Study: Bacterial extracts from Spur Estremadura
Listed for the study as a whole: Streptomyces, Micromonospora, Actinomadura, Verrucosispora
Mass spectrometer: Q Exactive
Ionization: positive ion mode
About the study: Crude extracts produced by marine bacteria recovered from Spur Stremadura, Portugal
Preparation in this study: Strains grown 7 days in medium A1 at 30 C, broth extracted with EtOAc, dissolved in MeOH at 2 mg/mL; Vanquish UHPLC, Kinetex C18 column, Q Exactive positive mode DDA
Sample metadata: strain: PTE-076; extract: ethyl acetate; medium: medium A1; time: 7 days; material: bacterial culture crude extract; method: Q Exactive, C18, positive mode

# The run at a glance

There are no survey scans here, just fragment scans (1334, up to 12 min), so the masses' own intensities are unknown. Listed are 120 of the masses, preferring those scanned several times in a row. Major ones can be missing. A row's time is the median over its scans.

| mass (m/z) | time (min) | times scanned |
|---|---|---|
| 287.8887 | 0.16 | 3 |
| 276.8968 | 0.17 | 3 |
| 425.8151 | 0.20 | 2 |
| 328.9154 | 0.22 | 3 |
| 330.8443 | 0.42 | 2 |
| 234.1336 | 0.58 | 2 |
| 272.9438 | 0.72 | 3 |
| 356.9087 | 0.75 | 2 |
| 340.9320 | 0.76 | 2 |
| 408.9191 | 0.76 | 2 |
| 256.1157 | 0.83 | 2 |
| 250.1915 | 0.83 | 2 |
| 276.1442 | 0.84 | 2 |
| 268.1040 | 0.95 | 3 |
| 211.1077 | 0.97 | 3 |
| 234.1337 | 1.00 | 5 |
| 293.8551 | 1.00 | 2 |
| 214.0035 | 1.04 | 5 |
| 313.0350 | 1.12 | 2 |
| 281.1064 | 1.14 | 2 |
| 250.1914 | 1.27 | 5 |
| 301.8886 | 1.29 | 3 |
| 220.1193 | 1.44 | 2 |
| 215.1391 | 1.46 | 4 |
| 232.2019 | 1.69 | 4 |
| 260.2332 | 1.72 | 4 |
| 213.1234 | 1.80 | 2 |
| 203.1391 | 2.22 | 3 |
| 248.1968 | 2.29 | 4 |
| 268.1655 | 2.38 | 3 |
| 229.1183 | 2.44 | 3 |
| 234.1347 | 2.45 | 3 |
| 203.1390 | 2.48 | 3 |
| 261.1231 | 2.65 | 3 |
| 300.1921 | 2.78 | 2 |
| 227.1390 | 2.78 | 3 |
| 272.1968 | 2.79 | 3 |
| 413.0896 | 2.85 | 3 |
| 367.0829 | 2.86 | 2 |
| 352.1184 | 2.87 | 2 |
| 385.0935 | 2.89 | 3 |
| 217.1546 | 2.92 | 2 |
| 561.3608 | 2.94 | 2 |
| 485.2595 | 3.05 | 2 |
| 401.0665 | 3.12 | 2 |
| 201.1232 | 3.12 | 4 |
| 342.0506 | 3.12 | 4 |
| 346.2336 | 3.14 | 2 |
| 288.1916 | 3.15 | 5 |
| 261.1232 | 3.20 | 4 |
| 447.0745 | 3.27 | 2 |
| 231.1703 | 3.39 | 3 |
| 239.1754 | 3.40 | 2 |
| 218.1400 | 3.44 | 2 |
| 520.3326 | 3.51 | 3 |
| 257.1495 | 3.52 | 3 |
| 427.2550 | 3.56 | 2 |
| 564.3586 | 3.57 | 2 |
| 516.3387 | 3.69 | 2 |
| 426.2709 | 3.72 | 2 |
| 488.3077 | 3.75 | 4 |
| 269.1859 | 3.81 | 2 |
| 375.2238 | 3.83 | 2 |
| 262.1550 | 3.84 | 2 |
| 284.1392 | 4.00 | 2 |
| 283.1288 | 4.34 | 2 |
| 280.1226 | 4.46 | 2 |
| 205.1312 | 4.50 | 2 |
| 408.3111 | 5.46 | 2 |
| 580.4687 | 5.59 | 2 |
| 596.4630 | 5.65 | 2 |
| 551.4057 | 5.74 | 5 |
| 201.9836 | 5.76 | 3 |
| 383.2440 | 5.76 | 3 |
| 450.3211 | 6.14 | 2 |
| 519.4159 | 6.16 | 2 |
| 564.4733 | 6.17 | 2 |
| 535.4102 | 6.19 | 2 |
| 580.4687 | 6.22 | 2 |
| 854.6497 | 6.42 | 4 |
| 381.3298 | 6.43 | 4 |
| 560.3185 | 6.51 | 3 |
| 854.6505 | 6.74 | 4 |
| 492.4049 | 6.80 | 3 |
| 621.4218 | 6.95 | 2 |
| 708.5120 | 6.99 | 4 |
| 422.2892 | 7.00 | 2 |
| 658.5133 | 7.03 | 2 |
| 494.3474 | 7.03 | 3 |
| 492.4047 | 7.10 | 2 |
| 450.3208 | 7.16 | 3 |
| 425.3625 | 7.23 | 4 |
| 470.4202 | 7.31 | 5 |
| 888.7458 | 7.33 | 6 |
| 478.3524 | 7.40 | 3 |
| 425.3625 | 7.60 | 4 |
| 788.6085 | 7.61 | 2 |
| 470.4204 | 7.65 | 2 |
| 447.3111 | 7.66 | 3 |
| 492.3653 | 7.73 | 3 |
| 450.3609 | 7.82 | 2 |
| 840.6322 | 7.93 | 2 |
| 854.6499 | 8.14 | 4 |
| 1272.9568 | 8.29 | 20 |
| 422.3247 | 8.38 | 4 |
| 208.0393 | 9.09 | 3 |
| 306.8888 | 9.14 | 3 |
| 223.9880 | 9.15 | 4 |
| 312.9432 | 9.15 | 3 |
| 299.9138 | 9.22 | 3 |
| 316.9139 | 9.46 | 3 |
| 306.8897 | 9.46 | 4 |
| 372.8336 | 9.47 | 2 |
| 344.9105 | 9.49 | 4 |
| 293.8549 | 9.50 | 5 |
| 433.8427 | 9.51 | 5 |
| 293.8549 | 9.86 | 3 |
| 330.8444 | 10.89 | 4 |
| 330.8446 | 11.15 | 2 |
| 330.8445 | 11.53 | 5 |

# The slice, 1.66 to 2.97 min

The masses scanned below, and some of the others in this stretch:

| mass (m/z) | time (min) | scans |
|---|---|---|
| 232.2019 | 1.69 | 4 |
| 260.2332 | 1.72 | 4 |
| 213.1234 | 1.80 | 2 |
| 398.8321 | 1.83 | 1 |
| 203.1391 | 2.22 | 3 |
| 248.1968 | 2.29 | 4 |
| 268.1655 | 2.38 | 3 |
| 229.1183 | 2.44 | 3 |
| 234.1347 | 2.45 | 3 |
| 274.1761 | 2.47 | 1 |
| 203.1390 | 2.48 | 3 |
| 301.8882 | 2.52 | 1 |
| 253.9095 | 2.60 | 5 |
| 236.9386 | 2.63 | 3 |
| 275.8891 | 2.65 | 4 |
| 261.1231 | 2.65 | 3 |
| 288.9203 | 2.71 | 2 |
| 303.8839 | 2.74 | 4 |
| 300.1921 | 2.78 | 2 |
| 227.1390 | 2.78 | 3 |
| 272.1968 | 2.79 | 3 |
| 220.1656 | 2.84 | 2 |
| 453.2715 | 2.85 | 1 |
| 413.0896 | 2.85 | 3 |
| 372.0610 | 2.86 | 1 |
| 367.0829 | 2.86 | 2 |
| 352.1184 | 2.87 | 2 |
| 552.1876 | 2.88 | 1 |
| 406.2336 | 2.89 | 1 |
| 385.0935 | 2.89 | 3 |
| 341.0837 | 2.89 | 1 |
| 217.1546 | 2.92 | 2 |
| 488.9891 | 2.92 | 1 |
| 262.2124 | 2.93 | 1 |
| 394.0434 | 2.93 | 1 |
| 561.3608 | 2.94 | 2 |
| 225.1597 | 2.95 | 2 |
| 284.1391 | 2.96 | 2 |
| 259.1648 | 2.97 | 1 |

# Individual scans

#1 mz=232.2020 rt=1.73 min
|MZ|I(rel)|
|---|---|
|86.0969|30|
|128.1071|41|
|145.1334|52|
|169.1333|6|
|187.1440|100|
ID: Ion C11H26N3O2+, likely [M+NH4]+ of C11H22N2O2; structure open. Likely class: Carboxylic acids and derivatives.
Peaks:
  86.0969 C5H12N+ (C6H14N2O2 lost)
  128.1071 C7H14NO+ (C4H12N2O lost)
  145.1334 C7H17N2O+ (C4H9NO lost)
  169.1333 C9H17N2O+
  187.1440 C9H19N2O2+ (C2H7N lost)

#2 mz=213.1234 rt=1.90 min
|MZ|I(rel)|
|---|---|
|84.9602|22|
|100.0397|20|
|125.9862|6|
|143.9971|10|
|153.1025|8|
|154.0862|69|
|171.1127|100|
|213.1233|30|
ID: Ion C10H17N2O3+, likely [M+H]+ of C10H16N2O3; structure open. Likely class: Carboxylic acids and derivatives.
Possible structures for C10H16N2O3 [M+H]+ (probability):
  CC(=O)NCCCCN1C(=O)CCC1=O (in silico) (0.15)
  something else (0.85)
Peaks:
  100.0397 C4H6NO2+ (C6H11NO lost)
  153.1025 C8H13N2O+ (C2H4O2 lost)
  154.0862 C8H12NO2+ (C2H5NO lost)
  171.1127 C8H15N2O2+ (C2H2O lost)
  213.1233 precursor

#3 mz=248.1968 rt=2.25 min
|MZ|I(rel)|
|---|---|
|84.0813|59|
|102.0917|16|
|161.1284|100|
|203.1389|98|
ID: Composition C11H26N3O3+; not identified further.
Peaks:
  84.0813 C5H10N+ (C6H16N2O3 lost)
  102.0917 C5H12NO+ (C6H14N2O2 lost)
  161.1284 C7H17N2O2+ (C4H9NO lost)
  203.1389 C9H19N2O3+ (C2H7N lost)

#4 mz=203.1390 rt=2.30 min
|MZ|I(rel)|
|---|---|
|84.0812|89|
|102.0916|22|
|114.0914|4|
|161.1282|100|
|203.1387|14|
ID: Composition C9H19N2O3+; not identified further. Likely class: Carboxylic acids and derivatives.
Peaks:
  84.0812 C5H10N+ (C4H9NO3 lost)
  102.0916 C5H12NO+ (C4H7NO2 lost)
  114.0914 C6H12NO+ (C3H7NO2 lost)
  161.1282 C7H17N2O2+ (C2H2O lost)
  203.1387 precursor

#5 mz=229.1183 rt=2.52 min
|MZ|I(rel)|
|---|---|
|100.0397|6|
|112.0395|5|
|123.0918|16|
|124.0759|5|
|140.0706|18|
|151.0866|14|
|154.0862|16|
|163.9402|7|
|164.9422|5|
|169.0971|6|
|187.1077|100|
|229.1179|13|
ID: Composition C10H17N2O4+; not identified further.
Peaks:
  100.0397 C4H6NO2+ (C6H11NO2 lost)
  112.0395 C5H6NO2+ (C5H11NO2 lost)
  123.0918 C7H11N2+ (C3H6O4 lost)
  124.0759 C7H10NO+ (C3H7NO3 lost)
  140.0706 C7H10NO2+ (C3H7NO2 lost)
  151.0866 C8H11N2O+ (C2H6O3 lost)
  154.0862 C8H12NO2+ (C2H5NO2 lost)
  169.0971 C8H13N2O2+ (C2H4O2 lost)
  187.1077 C8H15N2O3+ (C2H2O lost)
  229.1179 precursor

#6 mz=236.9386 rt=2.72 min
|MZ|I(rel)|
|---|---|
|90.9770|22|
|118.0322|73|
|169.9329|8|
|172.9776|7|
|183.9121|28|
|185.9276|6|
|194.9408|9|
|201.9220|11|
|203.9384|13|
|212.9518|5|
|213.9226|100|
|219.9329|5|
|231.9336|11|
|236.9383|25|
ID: Likely inorganic or metal-containing ion.

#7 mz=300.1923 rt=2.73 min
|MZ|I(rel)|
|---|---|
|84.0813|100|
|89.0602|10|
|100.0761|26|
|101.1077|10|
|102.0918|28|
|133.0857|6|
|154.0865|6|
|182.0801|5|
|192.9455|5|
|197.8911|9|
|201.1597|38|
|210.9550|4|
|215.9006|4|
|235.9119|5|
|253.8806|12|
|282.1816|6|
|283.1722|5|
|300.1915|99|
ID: Best ion formula, uncertain: C14H26N3O4+.
Peaks:
  84.0813 C5H10N+
  100.0761 C5H10NO+
  101.1077 C5H13N2+ (C9H13NO4 lost)
  102.0918 C5H12NO+ (C9H14N2O3 lost)
  154.0865 C8H12NO2+ (C6H14N2O2 lost)
  201.1597 C10H21N2O2+ (C4H5NO2 lost)
  282.1816 C14H24N3O3+ (H2O lost)
  300.1915 precursor

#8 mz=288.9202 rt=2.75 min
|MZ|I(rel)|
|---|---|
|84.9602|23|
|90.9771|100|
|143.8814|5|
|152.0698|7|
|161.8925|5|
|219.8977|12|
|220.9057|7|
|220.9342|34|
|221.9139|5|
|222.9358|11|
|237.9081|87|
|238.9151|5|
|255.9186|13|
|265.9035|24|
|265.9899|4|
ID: Likely inorganic or metal-containing ion.

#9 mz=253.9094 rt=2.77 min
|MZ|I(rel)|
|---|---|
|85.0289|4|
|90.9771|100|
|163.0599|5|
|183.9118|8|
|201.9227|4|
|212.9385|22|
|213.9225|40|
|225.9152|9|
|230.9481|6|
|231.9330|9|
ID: Likely inorganic or metal-containing ion.

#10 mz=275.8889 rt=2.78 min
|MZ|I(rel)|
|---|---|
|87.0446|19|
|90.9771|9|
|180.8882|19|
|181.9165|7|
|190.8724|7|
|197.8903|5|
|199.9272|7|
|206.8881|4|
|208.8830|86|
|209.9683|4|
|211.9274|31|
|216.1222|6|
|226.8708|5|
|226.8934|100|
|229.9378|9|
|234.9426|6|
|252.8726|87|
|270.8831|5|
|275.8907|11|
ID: Likely inorganic or metal-containing ion.

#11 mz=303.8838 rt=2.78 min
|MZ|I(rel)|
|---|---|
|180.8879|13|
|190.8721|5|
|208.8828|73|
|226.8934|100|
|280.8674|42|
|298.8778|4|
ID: Likely inorganic or metal-containing ion.

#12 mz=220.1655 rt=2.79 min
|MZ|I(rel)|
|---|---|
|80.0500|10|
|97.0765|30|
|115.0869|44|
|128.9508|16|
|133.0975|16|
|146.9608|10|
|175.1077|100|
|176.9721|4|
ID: Composition C9H22N3O3+; not identified further.
Peaks:
  80.0500 C5H6N+
  97.0765 C5H9N2+
  115.0869 C5H11N2O+ (C4H11NO2 lost)
  133.0975 C5H13N2O2+ (C4H9NO lost)
  175.1077 C7H15N2O3+ (C2H7N lost)

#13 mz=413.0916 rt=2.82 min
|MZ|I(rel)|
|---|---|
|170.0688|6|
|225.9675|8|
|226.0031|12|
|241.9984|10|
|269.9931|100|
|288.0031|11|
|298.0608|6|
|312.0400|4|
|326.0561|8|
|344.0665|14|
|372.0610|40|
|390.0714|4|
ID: Likely iron adduct ion: FeC14H29O8S+.

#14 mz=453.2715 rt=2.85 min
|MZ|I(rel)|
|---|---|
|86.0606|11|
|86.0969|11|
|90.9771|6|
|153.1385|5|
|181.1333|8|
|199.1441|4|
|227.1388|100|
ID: Composition C22H37N4O6+; not identified further. Likely class: Carboxylic acids and derivatives.
Peaks:
  86.0606 C4H8NO+
  86.0969 C5H12N+
  153.1385 C9H17N2+
  181.1333 C10H17N2O+
  199.1441 C10H19N2O2+
  227.1388 C11H19N2O3+

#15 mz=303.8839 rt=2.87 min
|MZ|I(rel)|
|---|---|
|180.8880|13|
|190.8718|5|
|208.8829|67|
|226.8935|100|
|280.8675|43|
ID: Likely inorganic or metal-containing ion.

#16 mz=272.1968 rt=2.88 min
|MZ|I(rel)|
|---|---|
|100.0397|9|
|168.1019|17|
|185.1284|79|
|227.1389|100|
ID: Mass differences fit C2H7N to 227.1389. Formula candidates: C13H26N3O3+ 0.86. The first would be C13H25N3O3 as [M+H]+. Assuming C13H26N3O3+: assigned product ions: 227.1389 C11H19N2O3+, 185.1284 C9H17N2O2+, 168.1019 C9H14NO2+, 100.0397 C4H6NO2+. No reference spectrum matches.

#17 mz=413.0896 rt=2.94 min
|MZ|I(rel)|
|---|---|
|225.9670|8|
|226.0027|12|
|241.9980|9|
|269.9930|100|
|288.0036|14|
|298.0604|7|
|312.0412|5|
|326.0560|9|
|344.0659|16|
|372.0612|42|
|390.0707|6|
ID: Likely iron adduct ion: FeC17H25O8+.

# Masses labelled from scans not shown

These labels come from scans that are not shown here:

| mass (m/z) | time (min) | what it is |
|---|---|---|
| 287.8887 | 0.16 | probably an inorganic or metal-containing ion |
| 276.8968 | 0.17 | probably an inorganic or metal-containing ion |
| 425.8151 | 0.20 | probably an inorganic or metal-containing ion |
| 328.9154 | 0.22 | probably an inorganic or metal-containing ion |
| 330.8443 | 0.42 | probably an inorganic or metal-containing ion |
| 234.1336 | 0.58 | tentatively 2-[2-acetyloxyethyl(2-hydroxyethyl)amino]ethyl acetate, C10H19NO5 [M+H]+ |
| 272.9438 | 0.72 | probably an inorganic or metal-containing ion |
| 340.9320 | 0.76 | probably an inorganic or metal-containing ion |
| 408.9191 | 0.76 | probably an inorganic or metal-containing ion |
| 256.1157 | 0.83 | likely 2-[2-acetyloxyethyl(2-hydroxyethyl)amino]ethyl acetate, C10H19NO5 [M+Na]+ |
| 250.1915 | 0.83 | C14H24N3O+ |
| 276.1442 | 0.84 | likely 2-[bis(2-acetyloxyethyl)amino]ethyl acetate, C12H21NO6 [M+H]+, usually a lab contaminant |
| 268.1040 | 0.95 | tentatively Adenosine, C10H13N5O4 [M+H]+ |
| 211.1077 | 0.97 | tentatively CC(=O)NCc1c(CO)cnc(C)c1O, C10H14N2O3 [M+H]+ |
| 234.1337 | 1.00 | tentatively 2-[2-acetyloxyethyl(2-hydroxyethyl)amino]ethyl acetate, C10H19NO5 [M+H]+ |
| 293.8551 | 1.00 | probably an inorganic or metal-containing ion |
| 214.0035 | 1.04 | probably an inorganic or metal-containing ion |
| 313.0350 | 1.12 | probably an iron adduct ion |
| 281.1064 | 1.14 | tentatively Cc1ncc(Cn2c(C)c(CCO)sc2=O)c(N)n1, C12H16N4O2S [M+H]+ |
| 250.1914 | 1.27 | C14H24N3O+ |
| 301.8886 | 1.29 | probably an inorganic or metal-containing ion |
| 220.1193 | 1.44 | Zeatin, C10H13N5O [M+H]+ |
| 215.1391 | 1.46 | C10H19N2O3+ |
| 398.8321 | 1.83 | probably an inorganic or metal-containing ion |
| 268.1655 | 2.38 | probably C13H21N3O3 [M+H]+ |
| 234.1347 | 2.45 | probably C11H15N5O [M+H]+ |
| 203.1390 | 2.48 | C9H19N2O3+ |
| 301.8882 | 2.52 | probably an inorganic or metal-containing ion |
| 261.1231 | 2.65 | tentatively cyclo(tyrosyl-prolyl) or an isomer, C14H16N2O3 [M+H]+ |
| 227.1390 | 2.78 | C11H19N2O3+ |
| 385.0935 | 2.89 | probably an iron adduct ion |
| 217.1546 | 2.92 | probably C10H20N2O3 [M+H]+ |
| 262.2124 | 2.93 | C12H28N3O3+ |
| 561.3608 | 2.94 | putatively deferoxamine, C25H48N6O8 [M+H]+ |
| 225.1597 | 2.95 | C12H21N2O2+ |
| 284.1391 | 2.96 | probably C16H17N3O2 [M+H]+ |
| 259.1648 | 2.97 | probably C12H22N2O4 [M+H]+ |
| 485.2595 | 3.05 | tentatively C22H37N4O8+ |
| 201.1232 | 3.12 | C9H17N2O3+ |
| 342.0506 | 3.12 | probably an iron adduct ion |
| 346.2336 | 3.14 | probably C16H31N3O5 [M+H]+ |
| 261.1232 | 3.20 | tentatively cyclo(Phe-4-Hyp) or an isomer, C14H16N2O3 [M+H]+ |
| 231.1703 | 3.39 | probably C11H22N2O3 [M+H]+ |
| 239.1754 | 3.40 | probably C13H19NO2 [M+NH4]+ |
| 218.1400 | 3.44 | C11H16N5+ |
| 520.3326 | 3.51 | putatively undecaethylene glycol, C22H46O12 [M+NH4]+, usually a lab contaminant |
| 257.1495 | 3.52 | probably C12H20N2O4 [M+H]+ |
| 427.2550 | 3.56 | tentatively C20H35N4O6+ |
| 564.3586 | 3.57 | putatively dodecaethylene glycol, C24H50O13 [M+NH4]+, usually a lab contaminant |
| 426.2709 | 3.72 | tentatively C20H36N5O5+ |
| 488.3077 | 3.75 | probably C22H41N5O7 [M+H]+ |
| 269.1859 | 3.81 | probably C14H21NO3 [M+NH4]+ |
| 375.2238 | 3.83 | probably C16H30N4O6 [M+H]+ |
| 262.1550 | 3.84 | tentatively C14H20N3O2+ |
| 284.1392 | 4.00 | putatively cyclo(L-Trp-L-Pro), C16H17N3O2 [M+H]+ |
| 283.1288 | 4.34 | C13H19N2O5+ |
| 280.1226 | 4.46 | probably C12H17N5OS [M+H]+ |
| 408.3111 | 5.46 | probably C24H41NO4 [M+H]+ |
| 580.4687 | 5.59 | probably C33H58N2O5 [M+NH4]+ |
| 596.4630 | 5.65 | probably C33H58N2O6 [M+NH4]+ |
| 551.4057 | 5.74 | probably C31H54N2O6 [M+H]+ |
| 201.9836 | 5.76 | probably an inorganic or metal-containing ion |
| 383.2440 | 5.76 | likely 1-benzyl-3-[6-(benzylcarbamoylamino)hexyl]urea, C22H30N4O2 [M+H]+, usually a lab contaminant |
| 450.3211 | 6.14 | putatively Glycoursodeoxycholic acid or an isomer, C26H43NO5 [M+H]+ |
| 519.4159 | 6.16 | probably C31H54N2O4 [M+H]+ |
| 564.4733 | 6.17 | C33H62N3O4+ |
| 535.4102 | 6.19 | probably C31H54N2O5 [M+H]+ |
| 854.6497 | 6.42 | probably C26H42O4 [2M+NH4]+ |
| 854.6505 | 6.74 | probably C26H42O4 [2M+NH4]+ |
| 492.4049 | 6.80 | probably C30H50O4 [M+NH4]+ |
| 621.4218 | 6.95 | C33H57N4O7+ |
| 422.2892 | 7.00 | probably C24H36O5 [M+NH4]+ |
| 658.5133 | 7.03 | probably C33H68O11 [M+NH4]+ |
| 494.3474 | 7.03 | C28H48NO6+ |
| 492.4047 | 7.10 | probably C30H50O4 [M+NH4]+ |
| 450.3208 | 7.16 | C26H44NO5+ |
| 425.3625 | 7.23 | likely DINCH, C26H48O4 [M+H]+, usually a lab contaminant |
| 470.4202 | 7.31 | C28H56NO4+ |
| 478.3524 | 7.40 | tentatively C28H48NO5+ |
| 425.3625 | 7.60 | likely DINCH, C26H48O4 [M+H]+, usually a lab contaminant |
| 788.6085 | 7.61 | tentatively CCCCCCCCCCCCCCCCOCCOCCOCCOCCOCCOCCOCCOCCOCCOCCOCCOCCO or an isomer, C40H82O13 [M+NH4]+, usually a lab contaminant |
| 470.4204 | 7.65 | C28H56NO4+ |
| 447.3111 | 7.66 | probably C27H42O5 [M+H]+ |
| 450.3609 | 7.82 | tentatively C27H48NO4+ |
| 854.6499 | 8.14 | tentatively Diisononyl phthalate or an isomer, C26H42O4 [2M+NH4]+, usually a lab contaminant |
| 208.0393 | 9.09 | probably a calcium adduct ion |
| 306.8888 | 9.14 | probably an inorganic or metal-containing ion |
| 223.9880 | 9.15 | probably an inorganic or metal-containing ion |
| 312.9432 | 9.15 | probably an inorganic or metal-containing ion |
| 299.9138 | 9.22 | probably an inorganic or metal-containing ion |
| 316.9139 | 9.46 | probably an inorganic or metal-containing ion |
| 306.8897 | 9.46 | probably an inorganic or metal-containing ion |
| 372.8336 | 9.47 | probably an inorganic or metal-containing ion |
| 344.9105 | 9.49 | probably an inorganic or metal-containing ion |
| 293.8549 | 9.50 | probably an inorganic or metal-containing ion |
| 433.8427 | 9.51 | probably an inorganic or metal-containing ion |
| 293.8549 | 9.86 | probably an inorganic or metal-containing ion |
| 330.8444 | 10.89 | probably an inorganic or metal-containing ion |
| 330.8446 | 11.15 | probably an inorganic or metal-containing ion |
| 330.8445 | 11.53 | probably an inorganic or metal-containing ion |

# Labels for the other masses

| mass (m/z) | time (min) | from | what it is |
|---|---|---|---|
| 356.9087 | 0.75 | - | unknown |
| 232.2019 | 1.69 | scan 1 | probably C11H22N2O2 [M+NH4]+ |
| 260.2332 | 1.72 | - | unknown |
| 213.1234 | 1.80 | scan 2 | probably C10H16N2O3 [M+H]+ |
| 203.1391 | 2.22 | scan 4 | C9H19N2O3+ |
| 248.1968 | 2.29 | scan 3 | C11H26N3O3+ |
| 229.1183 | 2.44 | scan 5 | C10H17N2O4+ |
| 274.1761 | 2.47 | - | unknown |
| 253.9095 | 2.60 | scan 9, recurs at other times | probably an inorganic or metal-containing ion (perhaps background, or a peak's tail) |
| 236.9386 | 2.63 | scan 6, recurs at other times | probably an inorganic or metal-containing ion (perhaps background, or a peak's tail) |
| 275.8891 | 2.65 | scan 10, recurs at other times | probably an inorganic or metal-containing ion (perhaps background, or a peak's tail) |
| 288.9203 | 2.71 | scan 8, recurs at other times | probably an inorganic or metal-containing ion (perhaps background, or a peak's tail) |
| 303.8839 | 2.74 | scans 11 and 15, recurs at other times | probably an inorganic or metal-containing ion (perhaps background, or a peak's tail) |
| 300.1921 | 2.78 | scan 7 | tentatively C14H26N3O4+ |
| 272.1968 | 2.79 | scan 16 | unknown |
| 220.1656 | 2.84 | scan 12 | C9H22N3O3+ |
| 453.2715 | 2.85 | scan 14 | C22H37N4O6+ |
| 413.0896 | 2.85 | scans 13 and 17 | probably an iron adduct ion |
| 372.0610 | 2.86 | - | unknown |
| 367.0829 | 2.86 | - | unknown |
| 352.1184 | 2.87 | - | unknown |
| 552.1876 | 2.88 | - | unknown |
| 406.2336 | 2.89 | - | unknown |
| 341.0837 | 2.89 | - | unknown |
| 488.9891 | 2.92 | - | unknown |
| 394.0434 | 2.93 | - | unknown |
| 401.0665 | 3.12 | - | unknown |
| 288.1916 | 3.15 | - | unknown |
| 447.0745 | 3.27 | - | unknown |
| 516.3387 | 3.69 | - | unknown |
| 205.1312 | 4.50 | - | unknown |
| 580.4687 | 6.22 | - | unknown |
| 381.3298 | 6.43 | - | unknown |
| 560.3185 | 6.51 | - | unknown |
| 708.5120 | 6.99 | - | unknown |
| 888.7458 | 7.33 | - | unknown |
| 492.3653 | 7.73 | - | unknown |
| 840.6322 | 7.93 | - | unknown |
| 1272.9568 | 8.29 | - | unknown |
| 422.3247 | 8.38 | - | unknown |